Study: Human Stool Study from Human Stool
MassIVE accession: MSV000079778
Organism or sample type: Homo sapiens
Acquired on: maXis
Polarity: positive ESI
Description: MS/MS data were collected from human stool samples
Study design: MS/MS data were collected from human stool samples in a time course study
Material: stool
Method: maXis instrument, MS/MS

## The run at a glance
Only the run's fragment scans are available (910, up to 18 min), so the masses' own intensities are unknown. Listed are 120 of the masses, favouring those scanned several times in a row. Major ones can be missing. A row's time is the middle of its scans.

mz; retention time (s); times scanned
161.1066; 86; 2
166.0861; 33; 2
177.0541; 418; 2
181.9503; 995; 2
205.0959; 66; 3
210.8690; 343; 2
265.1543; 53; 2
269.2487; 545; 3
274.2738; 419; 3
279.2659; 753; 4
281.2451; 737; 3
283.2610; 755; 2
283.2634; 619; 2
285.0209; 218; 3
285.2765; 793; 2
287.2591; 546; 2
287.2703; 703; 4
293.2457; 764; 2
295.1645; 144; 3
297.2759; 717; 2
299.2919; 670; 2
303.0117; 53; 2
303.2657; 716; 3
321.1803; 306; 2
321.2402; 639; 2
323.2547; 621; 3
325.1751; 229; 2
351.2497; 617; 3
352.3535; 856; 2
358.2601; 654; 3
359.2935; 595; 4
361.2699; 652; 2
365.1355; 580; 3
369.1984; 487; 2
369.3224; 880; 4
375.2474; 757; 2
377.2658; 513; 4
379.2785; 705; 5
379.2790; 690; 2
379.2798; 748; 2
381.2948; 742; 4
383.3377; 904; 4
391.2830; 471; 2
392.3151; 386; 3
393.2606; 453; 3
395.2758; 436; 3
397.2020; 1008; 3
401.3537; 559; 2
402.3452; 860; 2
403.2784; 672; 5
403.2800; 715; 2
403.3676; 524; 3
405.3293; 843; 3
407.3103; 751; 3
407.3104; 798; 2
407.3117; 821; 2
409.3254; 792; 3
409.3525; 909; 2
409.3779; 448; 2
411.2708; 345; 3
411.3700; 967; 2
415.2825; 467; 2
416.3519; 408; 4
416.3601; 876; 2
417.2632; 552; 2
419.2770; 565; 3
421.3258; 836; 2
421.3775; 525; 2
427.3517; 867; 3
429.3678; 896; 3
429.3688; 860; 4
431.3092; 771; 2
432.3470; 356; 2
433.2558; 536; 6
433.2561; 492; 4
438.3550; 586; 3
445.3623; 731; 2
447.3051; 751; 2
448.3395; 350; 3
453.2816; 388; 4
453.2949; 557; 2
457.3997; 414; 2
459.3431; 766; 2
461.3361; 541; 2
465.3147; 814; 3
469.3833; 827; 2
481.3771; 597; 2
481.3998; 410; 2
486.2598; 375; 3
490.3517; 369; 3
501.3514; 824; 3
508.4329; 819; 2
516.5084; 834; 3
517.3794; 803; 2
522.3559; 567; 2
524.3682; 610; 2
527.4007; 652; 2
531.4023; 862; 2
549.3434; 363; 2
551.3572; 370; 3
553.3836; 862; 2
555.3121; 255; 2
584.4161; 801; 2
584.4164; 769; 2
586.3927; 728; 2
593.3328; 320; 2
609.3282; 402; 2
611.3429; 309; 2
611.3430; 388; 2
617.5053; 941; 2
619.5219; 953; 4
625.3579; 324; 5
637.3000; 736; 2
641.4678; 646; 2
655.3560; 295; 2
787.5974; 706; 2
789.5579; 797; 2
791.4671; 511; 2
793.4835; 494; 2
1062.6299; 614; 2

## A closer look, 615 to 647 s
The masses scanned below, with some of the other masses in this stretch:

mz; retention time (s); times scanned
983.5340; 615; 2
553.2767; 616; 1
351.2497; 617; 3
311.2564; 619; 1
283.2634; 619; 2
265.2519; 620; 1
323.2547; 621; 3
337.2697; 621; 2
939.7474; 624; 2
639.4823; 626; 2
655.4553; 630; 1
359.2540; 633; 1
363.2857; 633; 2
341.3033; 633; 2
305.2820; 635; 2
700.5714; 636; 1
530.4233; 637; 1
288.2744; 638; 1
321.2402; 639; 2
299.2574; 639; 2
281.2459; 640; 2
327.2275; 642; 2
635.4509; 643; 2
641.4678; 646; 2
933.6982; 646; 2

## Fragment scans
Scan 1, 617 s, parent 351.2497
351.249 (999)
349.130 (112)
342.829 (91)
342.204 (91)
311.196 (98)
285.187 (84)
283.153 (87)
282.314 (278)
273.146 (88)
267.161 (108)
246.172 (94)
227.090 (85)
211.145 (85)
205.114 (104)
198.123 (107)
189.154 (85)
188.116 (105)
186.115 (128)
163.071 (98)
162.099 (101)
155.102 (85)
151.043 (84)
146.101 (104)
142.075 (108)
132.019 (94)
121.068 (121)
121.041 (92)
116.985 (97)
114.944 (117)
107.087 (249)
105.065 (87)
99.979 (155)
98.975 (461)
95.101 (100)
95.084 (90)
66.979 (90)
Ion formula probably C19H36NaO4+. Another ion of the same compound would help confirm this. Some main peaks are unassigned, so the spectrum may be mixed.

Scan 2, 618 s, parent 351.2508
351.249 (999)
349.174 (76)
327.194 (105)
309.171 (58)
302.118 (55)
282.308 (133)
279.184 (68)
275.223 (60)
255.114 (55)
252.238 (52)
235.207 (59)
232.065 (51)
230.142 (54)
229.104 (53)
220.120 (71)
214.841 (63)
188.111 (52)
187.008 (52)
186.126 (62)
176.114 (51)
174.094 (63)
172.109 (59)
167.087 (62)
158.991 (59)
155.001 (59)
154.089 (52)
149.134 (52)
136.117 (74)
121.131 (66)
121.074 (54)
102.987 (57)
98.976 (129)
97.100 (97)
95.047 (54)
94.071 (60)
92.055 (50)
Ion formula probably C19H36NaO4+. Another ion of the same compound would help confirm this.

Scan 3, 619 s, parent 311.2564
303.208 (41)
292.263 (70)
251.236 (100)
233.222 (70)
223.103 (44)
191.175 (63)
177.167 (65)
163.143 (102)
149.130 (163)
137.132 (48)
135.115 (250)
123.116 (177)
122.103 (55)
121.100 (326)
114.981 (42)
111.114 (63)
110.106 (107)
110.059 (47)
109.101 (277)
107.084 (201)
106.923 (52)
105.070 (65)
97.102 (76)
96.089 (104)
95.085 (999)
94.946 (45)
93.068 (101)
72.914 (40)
The ion is C19H35O3+. Likely class: Fatty Acyls.
Assigned peaks:
- 251.236 C17H31O+ (C2H4O2 lost)
- 149.130 C11H17+
- 137.132 C10H17+
- 135.115 C10H15+
- 123.116 C9H15+
- 121.100 C9H13+
- 109.101 C8H13+
- 107.084 C8H11+
- 105.070 C8H9+
- 97.102 C7H13+
- 95.085 C7H11+
- 93.068 C7H9+

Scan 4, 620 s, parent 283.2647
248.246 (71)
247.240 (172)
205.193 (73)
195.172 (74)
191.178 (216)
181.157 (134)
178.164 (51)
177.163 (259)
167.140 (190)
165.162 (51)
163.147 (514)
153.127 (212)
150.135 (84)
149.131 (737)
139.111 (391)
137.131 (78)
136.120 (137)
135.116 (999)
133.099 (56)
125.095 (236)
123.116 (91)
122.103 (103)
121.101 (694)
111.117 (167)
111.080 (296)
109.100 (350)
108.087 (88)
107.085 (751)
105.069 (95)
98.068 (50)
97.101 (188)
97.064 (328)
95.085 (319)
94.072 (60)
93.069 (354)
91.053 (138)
The ion is C18H35O2+. Another ion of the same compound would help confirm this.
Assigned peaks:
- 247.240 C18H31+ (2 H2O lost)
- 205.193 C15H25+
- 195.172 C13H23O+ (C5H12O lost)
- 181.157 C12H21O+
- 167.140 C11H19O+
- 165.162 C12H21+
- 153.127 C10H17O+
- 149.131 C11H17+
- 139.111 C9H15O+
- 137.131 C10H17+
- 135.116 C10H15+
- 133.099 C10H13+
- 125.095 C8H13O+
- 123.116 C9H15+
- 121.101 C9H13+
- 111.117 C8H15+
- 111.080 C7H11O+
- 109.100 C8H13+
- 107.085 C8H11+
- 105.069 C8H9+
- 97.101 C7H13+
- 97.064 C6H9O+
- 95.085 C7H11+
- 93.069 C7H9+
- 91.053 C7H7+

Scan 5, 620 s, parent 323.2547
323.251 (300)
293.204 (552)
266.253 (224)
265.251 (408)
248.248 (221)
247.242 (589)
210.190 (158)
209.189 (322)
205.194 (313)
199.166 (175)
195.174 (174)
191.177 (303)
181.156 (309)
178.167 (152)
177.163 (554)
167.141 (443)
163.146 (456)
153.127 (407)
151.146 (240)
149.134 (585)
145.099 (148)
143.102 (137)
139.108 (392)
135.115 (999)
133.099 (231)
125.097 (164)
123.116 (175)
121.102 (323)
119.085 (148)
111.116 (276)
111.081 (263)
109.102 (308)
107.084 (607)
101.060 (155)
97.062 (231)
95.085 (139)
Ion formula probably C18H36NaO3+.
Assigned peaks:
- 323.251 C18H36NaO3+ precursor
- 293.204 C16H30NaO3+ (C2H6 lost)
- 247.242 C18H31+
- 205.194 C15H25+
- 195.174 C13H23O+
- 153.127 C10H17O+
- 139.108 C7H16NaO+
- 125.097 C8H13O+
- 123.116 C9H15+
- 121.102 C9H13+
- 119.085 C9H11+
- 111.116 C8H15+
- 111.081 C7H11O+
- 109.102 C8H13+
- 101.060 C5H9O2+
- 97.062 C4H10NaO+
- 95.085 C7H11+
Structure candidates for C18H36O3 [M+Na]+, most likely first:
- 18-hydroxyoctadecanoic acid, O=C(O)CCCCCCCCCCCCCCCCCO: 24%
- 10(S)-Hydroxyoctadecanoic acid, CCCCCCCCC(O)CCCCCCCCC(=O)O: 11%
- 9-hydroxy-octadecanoate, CCCCCCCCCC(O)CCCCCCCC(=O)O: 4%
- 11-Hydroxystearic acid, CCCCCCCC(O)CCCCCCCCCC(=O)O: 4%
- other: 57%

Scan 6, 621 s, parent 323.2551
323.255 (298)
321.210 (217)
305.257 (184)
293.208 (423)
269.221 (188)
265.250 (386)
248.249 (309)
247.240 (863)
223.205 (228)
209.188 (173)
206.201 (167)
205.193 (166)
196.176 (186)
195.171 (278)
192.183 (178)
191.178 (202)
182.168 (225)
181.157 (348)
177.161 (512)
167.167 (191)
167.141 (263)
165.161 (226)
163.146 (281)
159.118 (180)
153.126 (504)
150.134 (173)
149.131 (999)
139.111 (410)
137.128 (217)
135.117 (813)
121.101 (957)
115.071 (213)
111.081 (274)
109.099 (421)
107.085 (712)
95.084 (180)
Ion formula probably C18H36NaO3+.
Assigned peaks:
- 323.255 C18H36NaO3+ precursor
- 293.208 C16H30NaO3+ (C2H6 lost)
- 223.205 C15H27O+
- 153.126 C10H17O+
- 139.111 C9H15O+
- 135.117 C10H15+
- 121.101 C9H13+
- 111.081 C7H11O+
- 107.085 C8H11+
Structure candidates for C18H36O3 [M+Na]+, most likely first:
- 18-hydroxyoctadecanoic acid, O=C(O)CCCCCCCCCCCCCCCCCO: 23%
- 10(S)-Hydroxyoctadecanoic acid, CCCCCCCCC(O)CCCCCCCCC(=O)O: 11%
- 9-hydroxy-octadecanoate, CCCCCCCCCC(O)CCCCCCCC(=O)O: 4%
- 11-Hydroxystearic acid, CCCCCCCC(O)CCCCCCCCCC(=O)O: 4%
- other: 58%

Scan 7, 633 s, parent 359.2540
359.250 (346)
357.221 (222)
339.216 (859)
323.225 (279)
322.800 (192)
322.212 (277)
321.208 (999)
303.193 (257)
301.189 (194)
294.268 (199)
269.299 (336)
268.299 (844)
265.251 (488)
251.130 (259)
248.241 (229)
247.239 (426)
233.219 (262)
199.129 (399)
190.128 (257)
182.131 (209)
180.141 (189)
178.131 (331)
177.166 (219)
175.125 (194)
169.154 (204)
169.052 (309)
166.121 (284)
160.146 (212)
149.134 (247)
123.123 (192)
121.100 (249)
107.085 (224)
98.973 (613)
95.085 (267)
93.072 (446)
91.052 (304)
The ion is C21H36NaO3+. Another ion of the same compound would help confirm this. Some main peaks are unassigned, so the spectrum may be mixed.

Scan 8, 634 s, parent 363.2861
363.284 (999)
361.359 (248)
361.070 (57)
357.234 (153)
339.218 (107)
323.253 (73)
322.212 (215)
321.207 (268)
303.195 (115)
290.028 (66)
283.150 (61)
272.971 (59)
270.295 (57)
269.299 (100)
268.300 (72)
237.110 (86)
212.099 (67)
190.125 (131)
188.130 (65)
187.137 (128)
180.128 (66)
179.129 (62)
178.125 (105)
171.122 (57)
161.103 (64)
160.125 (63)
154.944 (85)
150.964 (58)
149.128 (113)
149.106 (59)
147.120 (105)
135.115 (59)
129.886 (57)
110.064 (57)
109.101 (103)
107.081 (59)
Ion formula probably C21H40NaO3+. Another ion of the same compound would help confirm this. Some main peaks are unassigned, so the spectrum may be mixed.

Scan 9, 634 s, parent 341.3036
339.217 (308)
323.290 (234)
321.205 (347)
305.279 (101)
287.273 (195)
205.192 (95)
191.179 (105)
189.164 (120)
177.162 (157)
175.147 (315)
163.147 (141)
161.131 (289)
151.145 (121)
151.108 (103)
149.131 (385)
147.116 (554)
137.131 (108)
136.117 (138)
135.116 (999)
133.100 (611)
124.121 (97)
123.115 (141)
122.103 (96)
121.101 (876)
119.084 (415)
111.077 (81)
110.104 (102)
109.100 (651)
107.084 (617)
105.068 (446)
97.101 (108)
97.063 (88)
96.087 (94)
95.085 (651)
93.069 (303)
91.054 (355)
The ion is C21H41O3+.
Assigned peaks:
- 323.290 C21H39O2+ (H2O lost)
- 305.279 C21H37O+ (2 H2O lost)
- 287.273 C21H35+ (3 H2O lost)
- 177.162 C13H21+
- 175.147 C13H19+
- 163.147 C12H19+
- 161.131 C12H17+
- 149.131 C11H17+
- 147.116 C11H15+
- 137.131 C10H17+
- 135.116 C10H15+
- 133.100 C10H13+
- 123.115 C9H15+
- 121.101 C9H13+
- 119.084 C9H11+
- 109.100 C8H13+
- 107.084 C8H11+
- 105.068 C8H9+
- 97.101 C7H13+
- 97.063 C6H9O+
- 95.085 C7H11+
- 93.069 C7H9+
- 91.054 C7H7+

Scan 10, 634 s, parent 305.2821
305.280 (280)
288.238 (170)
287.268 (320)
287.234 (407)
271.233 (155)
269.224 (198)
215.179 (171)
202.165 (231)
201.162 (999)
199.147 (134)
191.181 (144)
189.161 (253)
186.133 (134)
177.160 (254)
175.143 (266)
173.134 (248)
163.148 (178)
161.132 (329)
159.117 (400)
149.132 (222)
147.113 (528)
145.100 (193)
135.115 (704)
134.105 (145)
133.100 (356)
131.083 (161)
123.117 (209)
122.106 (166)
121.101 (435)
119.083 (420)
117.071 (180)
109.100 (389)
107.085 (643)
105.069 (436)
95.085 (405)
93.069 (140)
Ion formula probably C21H37O+. Another ion of the same compound would help confirm this.
Assigned peaks:
- 305.280 C21H37O+ precursor
- 189.161 C14H21+
- 163.148 C12H19+
- 161.132 C12H17+
- 159.117 C12H15+
- 149.132 C11H17+
- 145.100 C11H13+
- 135.115 C10H15+
- 133.100 C10H13+
- 131.083 C10H11+
- 123.117 C9H15+
- 121.101 C9H13+
- 119.083 C9H11+
- 109.100 C8H13+
- 107.085 C8H11+
- 105.069 C8H9+
- 95.085 C7H11+
- 93.069 C7H9+

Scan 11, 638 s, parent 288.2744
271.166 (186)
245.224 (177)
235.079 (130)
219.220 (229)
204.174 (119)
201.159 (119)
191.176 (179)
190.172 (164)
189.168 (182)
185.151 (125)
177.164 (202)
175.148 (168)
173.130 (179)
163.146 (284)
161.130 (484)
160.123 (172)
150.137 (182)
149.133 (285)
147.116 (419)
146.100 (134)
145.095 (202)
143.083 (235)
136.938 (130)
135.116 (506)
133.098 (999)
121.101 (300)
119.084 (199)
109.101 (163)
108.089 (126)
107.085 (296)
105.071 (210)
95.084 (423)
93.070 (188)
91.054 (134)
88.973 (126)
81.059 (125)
No confident match or formula.

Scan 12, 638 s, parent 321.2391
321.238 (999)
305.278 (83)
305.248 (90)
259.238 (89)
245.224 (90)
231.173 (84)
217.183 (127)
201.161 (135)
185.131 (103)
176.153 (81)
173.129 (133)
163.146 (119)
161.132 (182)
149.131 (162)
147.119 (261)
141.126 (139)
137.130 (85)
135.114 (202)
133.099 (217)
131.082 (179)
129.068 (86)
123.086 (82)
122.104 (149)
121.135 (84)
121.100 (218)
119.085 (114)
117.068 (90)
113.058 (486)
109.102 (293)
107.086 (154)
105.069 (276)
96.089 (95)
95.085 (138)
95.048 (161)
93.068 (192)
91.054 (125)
Tentatively 10-Oxooctadecanoic acid, CCCCCCCCC(=O)CCCCCCCCC(=O)O (C18H34O3, [M+Na]+). Another ion of the same compound would help confirm this.
Assigned peaks:
- 321.238 C18H34NaO3+ precursor
- 161.132 C12H17+
- 149.131 C11H17+
- 141.126 C9H17O+
- 119.085 C9H11+
- 109.102 C8H13+
- 107.086 C8H11+
- 95.085 C7H11+
- 91.054 C7H7+

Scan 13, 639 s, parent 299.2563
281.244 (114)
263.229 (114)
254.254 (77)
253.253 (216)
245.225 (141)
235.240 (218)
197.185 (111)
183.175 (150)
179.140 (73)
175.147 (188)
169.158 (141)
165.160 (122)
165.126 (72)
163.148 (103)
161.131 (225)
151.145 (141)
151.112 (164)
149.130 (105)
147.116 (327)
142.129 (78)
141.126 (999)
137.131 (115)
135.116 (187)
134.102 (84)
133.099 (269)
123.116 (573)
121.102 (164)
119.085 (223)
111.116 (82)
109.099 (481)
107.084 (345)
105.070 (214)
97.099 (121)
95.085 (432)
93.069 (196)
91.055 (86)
Comes out with scan 12, and the two masses fit one molecule, C18H34O3, as [M+Na]+ there and [M+H]+ here. The ion is then C18H35O3+.
Assigned peaks:
- 281.244 C18H33O2+ (H2O lost)
- 253.253 C17H33O+ (CH2O2 lost)
- 245.225 C18H29+ (3 H2O lost)
- 235.240 C17H31+ (CH2O2 + H2O lost)
- 183.175 C12H23O+
- 169.158 C11H21O+
- 163.148 C12H19+
- 161.131 C12H17+
- 151.112 C10H15O+
- 149.130 C11H17+
- 147.116 C11H15+
- 141.126 C9H17O+
- 137.131 C10H17+
- 135.116 C10H15+
- 133.099 C10H13+
- 123.116 C9H15+
- 121.102 C9H13+
- 119.085 C9H11+
- 111.116 C8H15+
- 109.099 C8H13+
- 107.084 C8H11+
- 105.070 C8H9+
- 97.099 C7H13+
- 95.085 C7H11+
- 93.069 C7H9+
- 91.055 C7H7+

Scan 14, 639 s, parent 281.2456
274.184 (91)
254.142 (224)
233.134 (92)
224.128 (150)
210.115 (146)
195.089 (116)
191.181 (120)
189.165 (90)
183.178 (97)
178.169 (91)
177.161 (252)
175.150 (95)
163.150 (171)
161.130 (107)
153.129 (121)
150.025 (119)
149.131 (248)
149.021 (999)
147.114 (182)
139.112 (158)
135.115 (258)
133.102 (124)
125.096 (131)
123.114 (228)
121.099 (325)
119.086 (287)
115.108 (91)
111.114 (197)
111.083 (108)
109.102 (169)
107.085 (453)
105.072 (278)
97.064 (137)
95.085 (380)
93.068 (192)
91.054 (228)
The ion is C18H33O2+.
Assigned peaks:
- 191.181 C14H23+ (C4H10O2 lost)
- 177.161 C13H21+
- 149.131 C11H17+
- 147.114 C11H15+
- 139.112 C9H15O+
- 135.115 C10H15+
- 133.102 C10H13+
- 125.096 C8H13O+
- 121.099 C9H13+
- 119.086 C9H11+
- 109.102 C8H13+
- 107.085 C8H11+
- 97.064 C6H9O+
- 95.085 C7H11+
- 93.068 C7H9+
- 91.054 C7H7+

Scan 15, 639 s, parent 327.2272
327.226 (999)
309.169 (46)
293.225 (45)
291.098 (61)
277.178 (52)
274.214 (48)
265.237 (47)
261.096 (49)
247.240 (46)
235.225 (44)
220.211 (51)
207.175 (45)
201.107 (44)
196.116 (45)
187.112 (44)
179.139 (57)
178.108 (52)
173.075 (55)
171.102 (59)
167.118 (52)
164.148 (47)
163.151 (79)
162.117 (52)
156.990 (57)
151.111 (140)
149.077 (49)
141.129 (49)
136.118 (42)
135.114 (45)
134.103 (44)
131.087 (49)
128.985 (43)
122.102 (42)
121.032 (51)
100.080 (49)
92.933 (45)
The ion is C20H32NaO2+. Another ion of the same compound would help confirm this.

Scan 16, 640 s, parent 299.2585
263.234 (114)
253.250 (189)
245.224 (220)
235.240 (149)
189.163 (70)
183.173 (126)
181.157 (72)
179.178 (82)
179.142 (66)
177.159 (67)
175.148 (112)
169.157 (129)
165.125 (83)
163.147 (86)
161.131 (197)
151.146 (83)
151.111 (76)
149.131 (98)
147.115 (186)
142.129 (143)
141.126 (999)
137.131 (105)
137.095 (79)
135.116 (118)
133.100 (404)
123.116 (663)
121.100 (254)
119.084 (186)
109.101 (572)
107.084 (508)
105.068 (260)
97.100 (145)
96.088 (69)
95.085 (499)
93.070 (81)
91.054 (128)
Appears at about the same time as scan 12, and the two masses fit one molecule, C18H34O3, as [M+Na]+ there and [M+H]+ here. Tentatively 10-Oxooctadecanoic acid, CCCCCCCCC(=O)CCCCCCCCC(=O)O (C18H34O3, [M+H]+). A better scan would help confirm this.
Assigned peaks:
- 263.234 C18H31O+ (2 H2O lost)
- 253.250 C17H33O+ (CH2O2 lost)
- 245.224 C18H29+ (3 H2O lost)
- 235.240 C17H31+ (CH2O2 + H2O lost)
- 183.173 C12H23O+
- 181.157 C12H21O+
- 179.178 C13H23+
- 169.157 C11H21O+
- 163.147 C12H19+
- 161.131 C12H17+
- 151.146 C11H19+
- 151.111 C10H15O+
- 149.131 C11H17+
- 147.115 C11H15+
- 141.126 C9H17O+
- 137.131 C10H17+
- 137.095 C9H13O+
- 135.116 C10H15+
- 133.100 C10H13+
- 123.116 C9H15+
- 121.100 C9H13+
- 119.084 C9H11+
- 109.101 C8H13+
- 107.084 C8H11+
- 105.068 C8H9+
- 97.100 C7H13+
- 95.085 C7H11+
- 93.070 C7H9+
- 91.054 C7H7+
Structure candidates for C18H34O3 [M+H]+, most likely first:
- 10-Oxooctadecanoic acid, CCCCCCCCC(=O)CCCCCCCCC(=O)O: 57%
- FA 18:1+1O, CCCCCCCCC1OC1CCCCCCCC(=O)O: 3%
- other: 40%

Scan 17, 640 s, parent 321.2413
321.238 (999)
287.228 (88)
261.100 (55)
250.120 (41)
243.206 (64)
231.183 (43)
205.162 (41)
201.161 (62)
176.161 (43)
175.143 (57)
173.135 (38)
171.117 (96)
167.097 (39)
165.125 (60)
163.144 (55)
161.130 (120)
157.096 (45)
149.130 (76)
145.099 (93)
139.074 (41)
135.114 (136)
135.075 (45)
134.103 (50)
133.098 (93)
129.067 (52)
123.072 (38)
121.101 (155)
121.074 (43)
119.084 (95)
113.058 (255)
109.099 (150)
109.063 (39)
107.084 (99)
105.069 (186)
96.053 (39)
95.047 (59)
The ion is C20H33O3+.
Assigned peaks:
- 321.238 C20H33O3+ precursor
- 201.161 C15H21+
- 171.117 C13H15+
- 165.125 C11H17O+
- 161.130 C12H17+
- 149.130 C11H17+
- 145.099 C11H13+
- 139.074 C8H11O2+
- 121.101 C9H13+
- 119.084 C9H11+
- 113.058 C6H9O2+
- 109.099 C8H13+
- 109.063 C7H9O+
- 107.084 C8H11+
- 105.069 C8H9+
- 95.047 C6H7O+

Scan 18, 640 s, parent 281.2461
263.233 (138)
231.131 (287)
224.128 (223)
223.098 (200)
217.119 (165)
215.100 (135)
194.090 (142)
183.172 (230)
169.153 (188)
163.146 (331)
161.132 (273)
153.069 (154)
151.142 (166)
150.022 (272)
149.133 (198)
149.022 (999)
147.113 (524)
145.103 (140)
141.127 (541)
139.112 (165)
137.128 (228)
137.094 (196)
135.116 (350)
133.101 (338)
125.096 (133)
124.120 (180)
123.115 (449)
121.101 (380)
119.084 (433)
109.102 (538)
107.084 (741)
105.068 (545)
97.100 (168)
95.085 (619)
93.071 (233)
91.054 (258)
The ion is C18H33O2+.
Assigned peaks:
- 263.233 C18H31O+ (H2O lost)
- 183.172 C12H23O+ (C6H10O lost)
- 163.146 C12H19+
- 149.133 C11H17+
- 141.127 C9H17O+
- 139.112 C9H15O+
- 137.094 C9H13O+
- 135.116 C10H15+
- 133.101 C10H13+
- 125.096 C8H13O+
- 123.115 C9H15+
- 121.101 C9H13+
- 119.084 C9H11+
- 109.102 C8H13+
- 107.084 C8H11+
- 105.068 C8H9+
- 97.100 C7H13+
- 95.085 C7H11+
- 93.071 C7H9+
- 91.054 C7H7+

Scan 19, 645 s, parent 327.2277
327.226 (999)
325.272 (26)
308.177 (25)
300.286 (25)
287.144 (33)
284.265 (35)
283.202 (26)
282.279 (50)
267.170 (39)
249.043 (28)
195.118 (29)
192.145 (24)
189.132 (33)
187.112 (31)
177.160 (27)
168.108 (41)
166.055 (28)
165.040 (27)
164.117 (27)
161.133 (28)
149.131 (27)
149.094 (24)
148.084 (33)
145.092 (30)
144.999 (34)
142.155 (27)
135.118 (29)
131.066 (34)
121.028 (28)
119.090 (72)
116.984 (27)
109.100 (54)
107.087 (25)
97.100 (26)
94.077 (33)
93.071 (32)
The ion is C20H32NaO2+. Another ion of the same compound would help confirm this.

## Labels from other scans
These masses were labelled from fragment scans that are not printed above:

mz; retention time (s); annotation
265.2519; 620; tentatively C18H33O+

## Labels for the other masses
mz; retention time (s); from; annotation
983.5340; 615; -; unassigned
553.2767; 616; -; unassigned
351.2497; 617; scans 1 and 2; tentatively C19H36NaO4+ (the spectrum may be mixed)
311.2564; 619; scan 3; C19H35O3+
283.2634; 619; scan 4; probably C18H35O2+
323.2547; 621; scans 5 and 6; tentatively C18H36NaO3+
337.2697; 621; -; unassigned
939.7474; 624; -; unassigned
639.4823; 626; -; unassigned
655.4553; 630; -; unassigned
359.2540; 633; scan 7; probably C21H36NaO3+ (the spectrum may be mixed)
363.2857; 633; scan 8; tentatively C21H40NaO3+ (the spectrum may be mixed)
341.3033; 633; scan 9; C21H41O3+
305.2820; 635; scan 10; tentatively C21H37O+
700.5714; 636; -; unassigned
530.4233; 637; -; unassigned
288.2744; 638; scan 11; unassigned
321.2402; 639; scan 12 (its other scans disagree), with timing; probably [M+Na]+ of the molecule that gives 299.2574 (tentatively 10-Oxooctadecanoic acid)
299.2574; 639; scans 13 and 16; tentatively 10-Oxooctadecanoic acid, C18H34O3 [M+H]+
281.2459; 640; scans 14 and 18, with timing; probably [M+H-H2O]+ of the molecule that gives 299.2574 (tentatively 10-Oxooctadecanoic acid)
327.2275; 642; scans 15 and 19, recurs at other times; probably C20H32NaO2+ (perhaps background, or a peak's tail)
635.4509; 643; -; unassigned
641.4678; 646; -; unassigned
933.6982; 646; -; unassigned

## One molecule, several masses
- At 639 s, 3 masses probably come from one molecule, tentatively 10-Oxooctadecanoic acid (C18H34O3): 299.2574 [M+H]+, 321.2402 [M+Na]+ and 281.2459 [M+H-H2O]+.